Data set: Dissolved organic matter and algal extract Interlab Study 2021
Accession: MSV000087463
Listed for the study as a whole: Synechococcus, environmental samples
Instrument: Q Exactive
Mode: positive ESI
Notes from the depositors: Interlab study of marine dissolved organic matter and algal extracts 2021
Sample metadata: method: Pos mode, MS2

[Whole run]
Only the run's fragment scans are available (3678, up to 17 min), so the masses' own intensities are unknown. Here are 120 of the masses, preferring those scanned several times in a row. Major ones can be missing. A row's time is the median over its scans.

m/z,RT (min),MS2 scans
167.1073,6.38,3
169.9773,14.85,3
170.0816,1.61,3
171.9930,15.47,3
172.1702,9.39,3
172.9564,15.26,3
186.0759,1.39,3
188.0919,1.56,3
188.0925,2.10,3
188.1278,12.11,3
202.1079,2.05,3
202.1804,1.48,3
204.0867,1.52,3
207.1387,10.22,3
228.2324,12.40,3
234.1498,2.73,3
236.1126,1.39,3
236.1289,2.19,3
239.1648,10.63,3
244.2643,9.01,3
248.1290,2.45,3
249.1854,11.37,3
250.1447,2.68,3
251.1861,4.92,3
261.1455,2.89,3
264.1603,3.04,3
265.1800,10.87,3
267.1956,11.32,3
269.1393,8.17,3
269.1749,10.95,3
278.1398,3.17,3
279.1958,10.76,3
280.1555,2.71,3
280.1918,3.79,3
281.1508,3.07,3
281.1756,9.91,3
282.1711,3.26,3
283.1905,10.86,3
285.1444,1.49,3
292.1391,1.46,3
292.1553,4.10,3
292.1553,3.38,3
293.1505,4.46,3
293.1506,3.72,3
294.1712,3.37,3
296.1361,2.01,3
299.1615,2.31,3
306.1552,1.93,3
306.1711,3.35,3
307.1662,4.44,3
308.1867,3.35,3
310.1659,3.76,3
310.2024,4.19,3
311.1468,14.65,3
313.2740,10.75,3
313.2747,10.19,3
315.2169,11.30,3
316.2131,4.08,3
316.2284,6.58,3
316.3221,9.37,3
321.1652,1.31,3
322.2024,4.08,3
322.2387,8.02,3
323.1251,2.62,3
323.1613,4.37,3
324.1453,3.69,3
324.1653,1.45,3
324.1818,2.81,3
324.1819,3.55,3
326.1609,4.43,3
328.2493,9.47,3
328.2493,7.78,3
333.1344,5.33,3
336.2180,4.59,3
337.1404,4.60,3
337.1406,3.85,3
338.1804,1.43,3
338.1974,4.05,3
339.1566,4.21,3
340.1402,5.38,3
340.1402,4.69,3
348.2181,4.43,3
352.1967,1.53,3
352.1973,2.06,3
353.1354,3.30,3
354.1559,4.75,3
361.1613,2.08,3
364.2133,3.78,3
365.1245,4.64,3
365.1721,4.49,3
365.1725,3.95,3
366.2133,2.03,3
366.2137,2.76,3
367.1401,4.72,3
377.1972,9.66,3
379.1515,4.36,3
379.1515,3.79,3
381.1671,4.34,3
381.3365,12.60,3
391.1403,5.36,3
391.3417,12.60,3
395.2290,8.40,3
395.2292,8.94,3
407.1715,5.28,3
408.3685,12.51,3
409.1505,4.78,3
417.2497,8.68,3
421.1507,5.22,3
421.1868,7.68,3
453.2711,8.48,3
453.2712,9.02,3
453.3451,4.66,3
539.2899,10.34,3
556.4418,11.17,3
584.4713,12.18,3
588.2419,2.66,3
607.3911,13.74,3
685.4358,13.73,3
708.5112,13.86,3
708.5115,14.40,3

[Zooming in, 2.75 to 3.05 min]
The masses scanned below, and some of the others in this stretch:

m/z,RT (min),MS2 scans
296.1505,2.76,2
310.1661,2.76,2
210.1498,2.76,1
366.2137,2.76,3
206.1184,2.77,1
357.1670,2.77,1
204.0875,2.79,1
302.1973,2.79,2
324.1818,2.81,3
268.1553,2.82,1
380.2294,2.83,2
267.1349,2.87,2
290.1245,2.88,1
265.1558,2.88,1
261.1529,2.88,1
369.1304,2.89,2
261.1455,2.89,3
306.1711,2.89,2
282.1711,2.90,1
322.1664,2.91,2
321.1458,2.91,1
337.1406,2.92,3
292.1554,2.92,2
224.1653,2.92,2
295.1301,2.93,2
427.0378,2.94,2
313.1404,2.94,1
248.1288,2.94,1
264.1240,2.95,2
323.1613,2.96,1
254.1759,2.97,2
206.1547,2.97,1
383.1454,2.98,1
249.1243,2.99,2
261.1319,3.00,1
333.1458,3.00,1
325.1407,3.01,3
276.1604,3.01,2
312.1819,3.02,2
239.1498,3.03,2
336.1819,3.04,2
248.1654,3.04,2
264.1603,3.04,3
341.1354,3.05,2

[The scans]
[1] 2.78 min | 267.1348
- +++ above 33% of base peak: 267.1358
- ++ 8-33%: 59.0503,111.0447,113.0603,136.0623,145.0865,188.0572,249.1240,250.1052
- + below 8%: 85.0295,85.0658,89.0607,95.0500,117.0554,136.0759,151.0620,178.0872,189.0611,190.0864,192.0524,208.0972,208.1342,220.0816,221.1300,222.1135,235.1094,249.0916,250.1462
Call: Likely formula C13H18N2O4 ([M+H]+, ion C13H19N2O4+). Confidence 0.83.
Peak formulas, by exact mass: 267.1358: precursor; 249.1240: C13H17N2O3+ (loss of H2O); 235.1094: C12H15N2O3+ (loss of CH4O); 222.1135: C12H16NO3+ (loss of CH3NO); 221.1300: C12H17N2O2+ (loss of CH2O2); 208.1342: C12H18NO2+ (loss of CHNO2); 208.0972: C11H14NO3+ (loss of C2H5NO); 190.0864: C11H12NO2+ (loss of C2H7NO2); 178.0872: C10H12NO2+ (loss of C3H7NO2); 145.0865: C7H13O3+; 136.0759: C8H10NO+; 117.0554: C5H9O3+; 113.0603: C6H9O2+; 111.0447: C6H7O2+; 95.0500: C6H7O+; 89.0607: C4H9O2+; 85.0658: C5H9O+; 85.0295: C4H5O2+; 59.0503: C3H7O+

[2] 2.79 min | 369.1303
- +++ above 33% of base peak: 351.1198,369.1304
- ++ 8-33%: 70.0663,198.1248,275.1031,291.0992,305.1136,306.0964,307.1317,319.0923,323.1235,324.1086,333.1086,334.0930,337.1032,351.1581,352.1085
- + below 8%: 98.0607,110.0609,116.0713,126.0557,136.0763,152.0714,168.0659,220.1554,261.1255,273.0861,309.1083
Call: Likely formula C16H20N2O8 ([M+H]+, ion C16H21N2O8+). Confidence 0.71.
Peak formulas, by exact mass: 369.1304: precursor; 351.1198: C16H19N2O7+ (loss of H2O); 337.1032: C15H17N2O7+ (loss of CH4O); 334.0930: C16H16NO7+ (loss of H2O + NH3); 333.1086: C16H17N2O6+ (loss of 2 H2O); 324.1086: C15H18NO7+ (loss of CH3NO); 323.1235: C15H19N2O6+ (loss of CH2O2); 319.0923: C15H15N2O6+; 309.1083: C14H17N2O6+ (loss of C2H4O2); 307.1317: C15H19N2O5+ (loss of CH2O3); 306.0964: C15H16NO6+ (loss of CH5NO2); 305.1136: C15H17N2O5+ (loss of CH2O2 + H2O); 291.0992: C14H15N2O5+ (loss of C2H6O3); 275.1031: C14H15N2O4+ (loss of C2H6O4); 261.1255: C14H17N2O3+; 168.0659: C8H10NO3+; 152.0714: C8H10NO2+; 136.0763: C8H10NO+; 126.0557: C6H8NO2+; 116.0713: C5H10NO2+; 110.0609: C6H8NO+; 98.0607: C5H8NO+; 70.0663: C4H8N+

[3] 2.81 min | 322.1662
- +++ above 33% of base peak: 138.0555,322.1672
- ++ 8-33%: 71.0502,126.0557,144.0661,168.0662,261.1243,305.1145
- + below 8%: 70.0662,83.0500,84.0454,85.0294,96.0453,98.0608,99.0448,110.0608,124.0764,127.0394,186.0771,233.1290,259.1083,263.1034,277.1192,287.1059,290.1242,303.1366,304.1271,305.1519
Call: Ion formula probably C17H24NO5+. The call may need more than this one scan. Confidence 0.64.
Peak formulas, by exact mass: 322.1672: precursor; 186.0771: C8H12NO4+; 168.0662: C8H10NO3+; 144.0661: C6H10NO3+; 138.0555: C7H8NO2+; 127.0394: C6H7O3+; 126.0557: C6H8NO2+; 124.0764: C7H10NO+; 110.0608: C6H8NO+; 99.0448: C5H7O2+; 98.0608: C5H8NO+; 96.0453: C5H6NO+; 85.0294: C4H5O2+; 84.0454: C4H6NO+; 83.0500: C5H7O+; 71.0502: C4H7O+; 70.0662: C4H8N+

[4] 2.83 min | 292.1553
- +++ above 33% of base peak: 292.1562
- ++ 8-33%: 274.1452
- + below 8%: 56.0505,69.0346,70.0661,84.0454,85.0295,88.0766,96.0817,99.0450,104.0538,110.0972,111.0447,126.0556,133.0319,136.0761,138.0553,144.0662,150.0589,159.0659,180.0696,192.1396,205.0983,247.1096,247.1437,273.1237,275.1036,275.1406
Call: Likely formula C16H21NO4 ([M+H]+, ion C16H22NO4+). Confidence 0.81.
Peak formulas, by exact mass: 292.1562: precursor; 274.1452: C16H20NO3+ (loss of H2O); 192.1396: C12H18NO+; 159.0659: C7H11O4+; 144.0662: C6H10NO3+; 138.0553: C7H8NO2+; 136.0761: C8H10NO+; 126.0556: C6H8NO2+; 111.0447: C6H7O2+; 110.0972: C7H12N+; 99.0450: C5H7O2+; 96.0817: C6H10N+; 88.0766: C4H10NO+; 85.0295: C4H5O2+; 84.0454: C4H6NO+; 70.0661: C4H8N+; 69.0346: C4H5O+; 56.0505: C3H6N+

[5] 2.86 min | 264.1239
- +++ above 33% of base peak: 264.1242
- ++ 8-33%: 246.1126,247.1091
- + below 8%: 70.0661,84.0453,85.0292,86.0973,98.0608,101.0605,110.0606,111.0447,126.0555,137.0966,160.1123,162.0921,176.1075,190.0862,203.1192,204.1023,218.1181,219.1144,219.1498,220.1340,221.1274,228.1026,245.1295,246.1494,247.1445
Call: Composition C14H18NO4+; not identified further. Confidence 0.99.
Peak formulas, by exact mass: 264.1242: precursor; 246.1126: C14H16NO3+ (loss of H2O); 228.1026: C14H14NO2+ (loss of 2 H2O); 220.1340: C13H18NO2+ (loss of CO2); 218.1181: C13H16NO2+ (loss of CH2O2); 204.1023: C12H14NO2+ (loss of C2H4O2); 190.0862: C11H12NO2+ (loss of C3H6O2); 176.1075: C11H14NO+ (loss of C3H4O3); 162.0921: C10H12NO+; 160.1123: C11H14N+; 137.0966: C9H13O+; 126.0555: C6H8NO2+; 111.0447: C6H7O2+; 110.0606: C6H8NO+; 101.0605: C5H9O2+; 98.0608: C5H8NO+; 86.0973: C5H12N+; 85.0292: C4H5O2+; 84.0453: C4H6NO+; 70.0661: C4H8N+

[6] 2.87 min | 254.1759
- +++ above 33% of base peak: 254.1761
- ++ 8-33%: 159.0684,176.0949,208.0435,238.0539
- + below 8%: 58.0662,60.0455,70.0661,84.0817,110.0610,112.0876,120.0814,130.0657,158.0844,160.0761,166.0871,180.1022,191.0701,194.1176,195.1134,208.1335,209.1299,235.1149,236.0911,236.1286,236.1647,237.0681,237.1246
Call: Ion formula probably C14H24NO3+. This scan alone may not settle the call.

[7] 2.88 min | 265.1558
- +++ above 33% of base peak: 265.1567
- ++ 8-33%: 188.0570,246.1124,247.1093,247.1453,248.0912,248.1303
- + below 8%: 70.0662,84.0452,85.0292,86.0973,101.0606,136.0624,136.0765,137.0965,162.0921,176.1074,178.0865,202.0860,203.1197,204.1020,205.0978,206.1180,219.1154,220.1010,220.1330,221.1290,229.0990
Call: Ion formula probably C14H21N2O3+. Confidence 0.85.
Peak formulas, by exact mass: 265.1567: precursor; 248.1303: C14H18NO3+ (loss of NH3); 247.1453: C14H19N2O2+ (loss of H2O); 221.1290: C12H17N2O2+ (loss of C2H4O); 220.1330: C13H18NO2+ (loss of CH3NO); 206.1180: C12H16NO2+ (loss of C2H5NO); 205.0978: C11H13N2O2+ (loss of C3H8O); 204.1020: C12H14NO2+ (loss of C2H7NO); 203.1197: C12H15N2O+ (loss of C2H6O2); 202.0860: C12H12NO2+; 178.0865: C10H12NO2+ (loss of C4H9NO); 176.1074: C11H14NO+ (loss of C3H7NO2); 162.0921: C10H12NO+; 137.0965: C9H13O+; 136.0765: C8H10NO+; 101.0606: C5H9O2+; 86.0973: C5H12N+; 85.0292: C4H5O2+; 84.0452: C4H6NO+; 70.0662: C4H8N+

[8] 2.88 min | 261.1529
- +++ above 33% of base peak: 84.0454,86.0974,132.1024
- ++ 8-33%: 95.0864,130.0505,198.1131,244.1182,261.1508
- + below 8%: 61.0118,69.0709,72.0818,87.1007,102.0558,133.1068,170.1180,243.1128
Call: Low-mass fragments fit 95.0864 C7H11+. Formula: undetermined. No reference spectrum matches.

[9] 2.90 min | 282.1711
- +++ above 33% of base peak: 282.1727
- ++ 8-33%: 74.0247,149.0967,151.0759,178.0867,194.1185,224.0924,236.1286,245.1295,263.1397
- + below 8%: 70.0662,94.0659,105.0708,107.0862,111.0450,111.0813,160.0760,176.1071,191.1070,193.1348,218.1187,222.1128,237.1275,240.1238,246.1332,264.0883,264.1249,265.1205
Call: Ion formula probably C15H24NO4+. Confidence 0.75.
Peak formulas, by exact mass: 282.1727: precursor; 240.1238: C12H18NO4+ (loss of C3H6); 236.1286: C13H18NO3+ (loss of C2H6O); 224.0924: C11H14NO4+ (loss of C4H10); 222.1128: C12H16NO3+ (loss of C3H8O); 218.1187: C13H16NO2+; 194.1185: C11H16NO2+ (loss of C4H8O2); 191.1070: C12H15O2+ (loss of C3H9NO2); 178.0867: C10H12NO2+; 176.1071: C11H14NO+; 151.0759: C9H11O2+; 149.0967: C10H13O+; 111.0813: C7H11O+; 111.0450: C6H7O2+; 107.0862: C8H11+; 105.0708: C8H9+; 94.0659: C6H8N+; 74.0247: C2H4NO2+; 70.0662: C4H8N+

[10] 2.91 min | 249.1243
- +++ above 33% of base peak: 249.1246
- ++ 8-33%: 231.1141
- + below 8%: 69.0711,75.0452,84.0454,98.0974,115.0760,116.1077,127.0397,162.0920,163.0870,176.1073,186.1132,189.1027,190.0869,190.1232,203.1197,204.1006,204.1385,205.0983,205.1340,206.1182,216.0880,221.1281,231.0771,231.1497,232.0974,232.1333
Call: Likely formula C13H16N2O3 ([M+H]+, ion C13H17N2O3+). Confidence 0.79.
Peak formulas, by exact mass: 249.1246: precursor; 232.0974: C13H14NO3+ (loss of NH3); 231.1141: C13H15N2O2+ (loss of H2O); 221.1281: C12H17N2O2+ (loss of CO); 206.1182: C12H16NO2+ (loss of HNCO); 205.1340: C12H17N2O+ (loss of CO2); 205.0983: C11H13N2O2+ (loss of C2H4O); 203.1197: C12H15N2O+ (loss of CH2O2); 190.1232: C12H16NO+ (loss of CHNO2); 190.0869: C11H12NO2+ (loss of C2H5NO); 189.1027: C11H13N2O+ (loss of C2H4O2); 176.1073: C11H14NO+ (loss of C2H3NO2); 163.0870: C9H11N2O+ (loss of C4H6O2); 162.0920: C10H12NO+ (loss of C3H5NO2); 127.0397: C6H7O3+; 115.0760: C6H11O2+; 98.0974: C6H12N+; 84.0454: C4H6NO+; 75.0452: C3H7O2+; 69.0711: C5H9+

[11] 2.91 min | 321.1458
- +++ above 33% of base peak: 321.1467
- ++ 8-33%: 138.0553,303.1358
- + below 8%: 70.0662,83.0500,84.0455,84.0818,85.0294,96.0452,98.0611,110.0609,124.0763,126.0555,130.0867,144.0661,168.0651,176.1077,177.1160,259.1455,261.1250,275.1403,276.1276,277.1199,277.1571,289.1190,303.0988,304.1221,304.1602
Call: Likely formula C16H20N2O5 ([M+H]+, ion C16H21N2O5+). Confidence 0.83.
Peak formulas, by exact mass: 321.1467: precursor; 303.1358: C16H19N2O4+ (loss of H2O); 289.1190: C15H17N2O4+ (loss of CH4O); 277.1571: C15H21N2O3+ (loss of CO2); 277.1199: C14H17N2O4+ (loss of C2H4O); 275.1403: C15H19N2O3+ (loss of CH2O2); 261.1250: C14H17N2O3+ (loss of C2H4O2); 259.1455: C15H19N2O2+ (loss of CH2O3); 177.1160: C11H15NO+•; 176.1077: C11H14NO+; 168.0651: C8H10NO3+; 144.0661: C6H10NO3+; 138.0553: C7H8NO2+; 130.0867: C6H12NO2+; 126.0555: C6H8NO2+; 124.0763: C7H10NO+; 110.0609: C6H8NO+; 98.0611: C5H8NO+; 96.0452: C5H6NO+; 85.0294: C4H5O2+; 84.0818: C5H10N+; 84.0455: C4H6NO+; 83.0500: C5H7O+; 70.0662: C4H8N+

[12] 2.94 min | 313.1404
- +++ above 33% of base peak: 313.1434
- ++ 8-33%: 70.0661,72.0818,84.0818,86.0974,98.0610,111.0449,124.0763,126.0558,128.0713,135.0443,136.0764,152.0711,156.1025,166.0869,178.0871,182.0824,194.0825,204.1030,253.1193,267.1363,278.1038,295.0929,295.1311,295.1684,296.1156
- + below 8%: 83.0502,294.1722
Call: Losses from the precursor: NH3 to 296.1156, H2O to 295.1311, H2O + NH3 to 278.1038, C2H4O2 to 253.1193. Candidate ion formulas, none certain: C14H21N2O6+, score 0.89. If right, neutral C14H20N2O6, [M+H]+. Assuming C14H21N2O6+: peaks explained: 296.1156 C14H18NO6+, 295.1311 C14H19N2O5+, 278.1038 C14H16NO5+, 267.1363 C13H19N2O4+, 253.1193 C12H17N2O4+, 204.1030 C12H14NO2+, 194.0825 C10H12NO3+, 182.0824 C9H12NO3+, 178.0871 C10H12NO2+, 166.0869 C9H12NO2+, 156.1025 C8H14NO2+, 152.0711 C8H10NO2+, 136.0764 C8H10NO+, 135.0443 C8H7O2+, 128.0713 C6H10NO2+, 126.0558 C6H8NO2+, 124.0763 C7H10NO+, 111.0449 C6H7O2+, 98.0610 C5H8NO+, 86.0974 C5H12N+, 84.0818 C5H10N+, 83.0502 C5H7O+, 72.0818 C4H10N+, 70.0661 C4H8N+. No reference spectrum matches.

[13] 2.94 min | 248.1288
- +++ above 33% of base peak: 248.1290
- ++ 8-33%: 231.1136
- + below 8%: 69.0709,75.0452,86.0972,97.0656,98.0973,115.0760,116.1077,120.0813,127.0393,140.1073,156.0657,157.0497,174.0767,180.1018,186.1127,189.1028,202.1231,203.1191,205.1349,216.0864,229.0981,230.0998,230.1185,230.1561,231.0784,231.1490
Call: Ion formula probably C14H18NO3+. Confidence 0.52.
Peak formulas, by exact mass: 248.1290: precursor; 230.1185: C14H16NO2+ (loss of H2O); 202.1231: C13H16NO+ (loss of CH2O2); 180.1018: C10H14NO2+ (loss of C4H4O); 156.0657: C7H10NO3+ (loss of C7H8); 140.1073: C8H14NO+; 127.0393: C6H7O3+; 120.0813: C8H10N+; 116.1077: C6H14NO+; 115.0760: C6H11O2+; 98.0973: C6H12N+; 97.0656: C6H9O+; 86.0972: C5H12N+; 75.0452: C3H7O2+; 69.0709: C5H9+

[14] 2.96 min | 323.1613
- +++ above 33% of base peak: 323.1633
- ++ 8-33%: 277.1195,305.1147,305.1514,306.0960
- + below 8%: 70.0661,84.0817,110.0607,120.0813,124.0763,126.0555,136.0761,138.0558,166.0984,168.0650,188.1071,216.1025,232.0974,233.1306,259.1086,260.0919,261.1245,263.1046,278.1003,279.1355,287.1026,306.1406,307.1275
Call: Ion formula probably C16H23N2O5+. This scan alone may not settle the call. Confidence 0.80.
Peak formulas, by exact mass: 323.1633: precursor; 305.1514: C16H21N2O4+ (loss of H2O); 279.1355: C14H19N2O4+ (loss of C2H4O); 277.1195: C14H17N2O4+ (loss of C2H6O); 263.1046: C13H15N2O4+ (loss of C3H8O); 261.1245: C14H17N2O3+ (loss of C2H6O2); 260.0919: C14H14NO4+; 259.1086: C14H15N2O3+; 233.1306: C13H17N2O2+ (loss of C3H6O3); 232.0974: C13H14NO3+ (loss of C3H9NO2); 216.1025: C13H14NO2+; 188.1071: C12H14NO+; 166.0984: C10H14O2+•; 138.0558: C7H8NO2+; 136.0761: C8H10NO+; 126.0555: C6H8NO2+; 124.0763: C7H10NO+; 120.0813: C8H10N+; 110.0607: C6H8NO+; 84.0817: C5H10N+; 70.0661: C4H8N+

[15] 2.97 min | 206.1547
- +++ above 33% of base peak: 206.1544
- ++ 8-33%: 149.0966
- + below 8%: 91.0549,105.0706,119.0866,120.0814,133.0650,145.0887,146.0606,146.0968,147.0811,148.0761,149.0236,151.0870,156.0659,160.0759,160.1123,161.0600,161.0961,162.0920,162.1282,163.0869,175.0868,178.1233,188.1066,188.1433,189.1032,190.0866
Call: Likely formula C13H19NO ([M+H]+, ion C13H20NO+). Confidence 0.84.
Peak formulas, by exact mass: 206.1544: precursor; 188.1433: C13H18N+ (loss of H2O); 178.1233: C11H16NO+ (loss of C2H4); 162.1282: C11H16N+ (loss of C2H4O); 162.0920: C10H12NO+ (loss of C3H8); 161.0961: C11H13O+ (loss of C2H7N); 160.1123: C11H14N+ (loss of C2H6O); 149.0966: C10H13O+ (loss of C3H7N); 148.0761: C9H10NO+ (loss of C4H10); 147.0811: C10H11O+ (loss of C3H9N); 146.0968: C10H12N+ (loss of C3H8O); 133.0650: C9H9O+ (loss of C4H11N); 120.0814: C8H10N+ (loss of C5H10O); 119.0866: C9H11+ (loss of C4H9NO); 105.0706: C8H9+; 91.0549: C7H7+

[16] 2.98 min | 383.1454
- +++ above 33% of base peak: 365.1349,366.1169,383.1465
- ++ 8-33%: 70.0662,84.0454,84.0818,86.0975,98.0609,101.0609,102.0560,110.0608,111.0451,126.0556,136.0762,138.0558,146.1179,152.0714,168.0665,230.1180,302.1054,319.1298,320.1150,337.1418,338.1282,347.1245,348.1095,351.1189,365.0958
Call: Ion formula probably C17H23N2O8+. Confidence 0.81.
Peak formulas, by exact mass: 383.1465: precursor; 365.1349: C17H21N2O7+ (loss of H2O); 351.1189: C16H19N2O7+ (loss of CH4O); 348.1095: C17H18NO7+ (loss of H2O + NH3); 347.1245: C17H19N2O6+ (loss of 2 H2O); 337.1418: C16H21N2O6+ (loss of CH2O2); 320.1150: C16H18NO6+ (loss of CH5NO2); 319.1298: C16H19N2O5+ (loss of CH2O2 + H2O); 302.1054: C16H16NO5+; 230.1180: C14H16NO2+; 168.0665: C8H10NO3+; 152.0714: C8H10NO2+; 146.1179: C7H16NO2+; 138.0558: C7H8NO2+; 136.0762: C8H10NO+; 126.0556: C6H8NO2+; 111.0451: C6H7O2+; 110.0608: C6H8NO+; 102.0560: C4H8NO2+; 101.0609: C5H9O2+; 98.0609: C5H8NO+; 86.0975: C5H12N+; 84.0818: C5H10N+; 84.0454: C4H6NO+; 70.0662: C4H8N+
Chance of each structure for C17H22N2O8 [M+H]+: CC(=O)NC1C(Oc2cccc([N+](=O)[O-])c2)OC2COC(C)(C)OC2C1O: 0.18; CC(=O)NC1C(Oc2ccccc2[N+](=O)[O-])OC2COC(C)(C)OC2C1O: 0.03; none of these: 0.79

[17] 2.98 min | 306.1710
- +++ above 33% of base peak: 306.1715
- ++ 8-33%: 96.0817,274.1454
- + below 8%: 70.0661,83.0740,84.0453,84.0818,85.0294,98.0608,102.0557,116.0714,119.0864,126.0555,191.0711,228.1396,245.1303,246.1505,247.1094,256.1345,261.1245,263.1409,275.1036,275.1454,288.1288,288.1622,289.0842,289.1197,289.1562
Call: Likely formula C17H23NO4 ([M+H]+, ion C17H24NO4+). Confidence 0.73.
Peak formulas, by exact mass: 306.1715: precursor; 288.1622: C17H22NO3+ (loss of H2O); 274.1454: C16H20NO3+ (loss of CH4O); 256.1345: C16H18NO2+; 246.1505: C15H20NO2+ (loss of C2H4O2); 228.1396: C15H18NO+ (loss of C2H6O3); 191.0711: C11H11O3+; 126.0555: C6H8NO2+; 119.0864: C9H11+; 116.0714: C5H10NO2+; 102.0557: C4H8NO2+; 98.0608: C5H8NO+; 96.0817: C6H10N+; 85.0294: C4H5O2+; 84.0818: C5H10N+; 84.0453: C4H6NO+; 70.0661: C4H8N+
Chance of each structure for C17H23NO4 [M+H]+: COC1CC=C2CCN3CCCC4(O)COC(=O)C=C4C23C1: 0.17; none of these: 0.83

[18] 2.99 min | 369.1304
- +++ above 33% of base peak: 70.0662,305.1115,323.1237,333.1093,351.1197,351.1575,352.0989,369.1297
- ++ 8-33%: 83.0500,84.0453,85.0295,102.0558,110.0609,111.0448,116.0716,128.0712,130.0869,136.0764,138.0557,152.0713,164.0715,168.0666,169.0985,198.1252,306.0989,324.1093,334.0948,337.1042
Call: Ion formula probably C16H21N2O8+. This scan alone may not settle the call. Confidence 0.82.
Peak formulas, by exact mass: 369.1297: precursor; 351.1197: C16H19N2O7+ (loss of H2O); 337.1042: C15H17N2O7+ (loss of CH4O); 334.0948: C16H16NO7+ (loss of H2O + NH3); 333.1093: C16H17N2O6+ (loss of 2 H2O); 324.1093: C15H18NO7+ (loss of CH3NO); 323.1237: C15H19N2O6+ (loss of CH2O2); 306.0989: C15H16NO6+ (loss of CH5NO2); 305.1115: C12H19NO8+•; 169.0985: C8H13N2O2+; 168.0666: C8H10NO3+; 164.0715: C9H10NO2+; 152.0713: C8H10NO2+; 138.0557: C7H8NO2+; 136.0764: C8H10NO+; 130.0869: C6H12NO2+; 128.0712: C6H10NO2+; 116.0716: C5H10NO2+; 111.0448: C6H7O2+; 110.0609: C6H8NO+; 102.0558: C4H8NO2+; 85.0295: C4H5O2+; 84.0453: C4H6NO+; 83.0500: C5H7O+; 70.0662: C4H8N+

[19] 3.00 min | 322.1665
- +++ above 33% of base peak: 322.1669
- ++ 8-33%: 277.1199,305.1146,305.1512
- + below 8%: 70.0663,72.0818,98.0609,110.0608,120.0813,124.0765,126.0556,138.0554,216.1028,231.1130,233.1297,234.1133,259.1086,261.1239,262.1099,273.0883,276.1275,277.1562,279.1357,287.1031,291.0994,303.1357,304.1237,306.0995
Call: Likely metal adduct ion. Confidence 0.53.

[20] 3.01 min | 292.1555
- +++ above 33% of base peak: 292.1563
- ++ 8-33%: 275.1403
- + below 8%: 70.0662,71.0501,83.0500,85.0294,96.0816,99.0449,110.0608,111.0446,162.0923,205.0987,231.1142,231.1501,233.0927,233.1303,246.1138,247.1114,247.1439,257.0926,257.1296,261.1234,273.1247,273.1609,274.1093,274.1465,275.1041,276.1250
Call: Ion formula probably C16H22NO4+. Confidence 0.88.
Peak formulas, by exact mass: 292.1563: precursor; 276.1250: C15H18NO4+ (loss of CH4); 274.1465: C16H20NO3+ (loss of H2O); 246.1138: C14H16NO3+ (loss of C2H6O); 162.0923: C10H12NO+; 111.0446: C6H7O2+; 110.0608: C6H8NO+; 99.0449: C5H7O2+; 96.0816: C6H10N+; 85.0294: C4H5O2+; 83.0500: C5H7O+; 71.0501: C4H7O+; 70.0662: C4H8N+

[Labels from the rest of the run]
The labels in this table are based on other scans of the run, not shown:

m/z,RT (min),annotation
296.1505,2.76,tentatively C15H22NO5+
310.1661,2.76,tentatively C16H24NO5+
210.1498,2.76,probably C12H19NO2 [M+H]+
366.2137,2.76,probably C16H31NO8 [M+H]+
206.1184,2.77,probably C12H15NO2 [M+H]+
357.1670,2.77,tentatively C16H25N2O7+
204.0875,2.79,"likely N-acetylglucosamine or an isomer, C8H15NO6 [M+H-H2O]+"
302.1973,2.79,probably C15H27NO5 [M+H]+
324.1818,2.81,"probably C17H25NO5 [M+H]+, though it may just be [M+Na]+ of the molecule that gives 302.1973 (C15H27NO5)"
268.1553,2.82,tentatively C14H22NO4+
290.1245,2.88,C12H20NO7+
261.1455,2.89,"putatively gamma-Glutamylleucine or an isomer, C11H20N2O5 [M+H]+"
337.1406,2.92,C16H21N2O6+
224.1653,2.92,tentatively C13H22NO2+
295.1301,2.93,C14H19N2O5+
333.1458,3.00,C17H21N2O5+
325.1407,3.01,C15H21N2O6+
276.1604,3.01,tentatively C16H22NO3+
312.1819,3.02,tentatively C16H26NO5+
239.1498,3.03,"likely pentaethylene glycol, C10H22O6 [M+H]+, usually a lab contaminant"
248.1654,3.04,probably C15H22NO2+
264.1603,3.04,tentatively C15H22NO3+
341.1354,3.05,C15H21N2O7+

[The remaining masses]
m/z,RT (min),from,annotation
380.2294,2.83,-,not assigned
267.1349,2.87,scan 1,probably C13H18N2O4 [M+H]+
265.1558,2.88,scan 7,tentatively C14H21N2O3+
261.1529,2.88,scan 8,not assigned
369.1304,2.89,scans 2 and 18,probably C16H20N2O8 [M+H]+
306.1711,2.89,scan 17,probably C17H23NO4 [M+H]+
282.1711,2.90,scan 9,tentatively C15H24NO4+
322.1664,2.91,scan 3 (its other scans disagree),tentatively C17H24NO5+
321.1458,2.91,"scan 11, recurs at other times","probably C16H20N2O5 [M+H]+ (perhaps background, or a peak's tail)"
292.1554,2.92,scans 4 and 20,probably C16H21NO4 [M+H]+
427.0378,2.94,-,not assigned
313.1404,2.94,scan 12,not assigned
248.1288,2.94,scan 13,tentatively C14H18NO3+
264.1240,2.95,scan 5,C14H18NO4+
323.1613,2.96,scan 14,tentatively C16H23N2O5+
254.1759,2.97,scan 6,tentatively C14H24NO3+
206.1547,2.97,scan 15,probably C13H19NO [M+H]+
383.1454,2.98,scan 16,tentatively C17H23N2O8+
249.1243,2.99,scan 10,probably C13H16N2O3 [M+H]+
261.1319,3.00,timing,"probably [M+Na]+ of the molecule that gives 239.1498 (likely pentaethylene glycol), usually a lab contaminant"
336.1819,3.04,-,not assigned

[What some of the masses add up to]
- At 3.03 min, 2 masses probably come from one molecule, likely pentaethylene glycol (C10H22O6), usually a lab contaminant: 239.1498 [M+H]+ and 261.1319 [M+Na]+.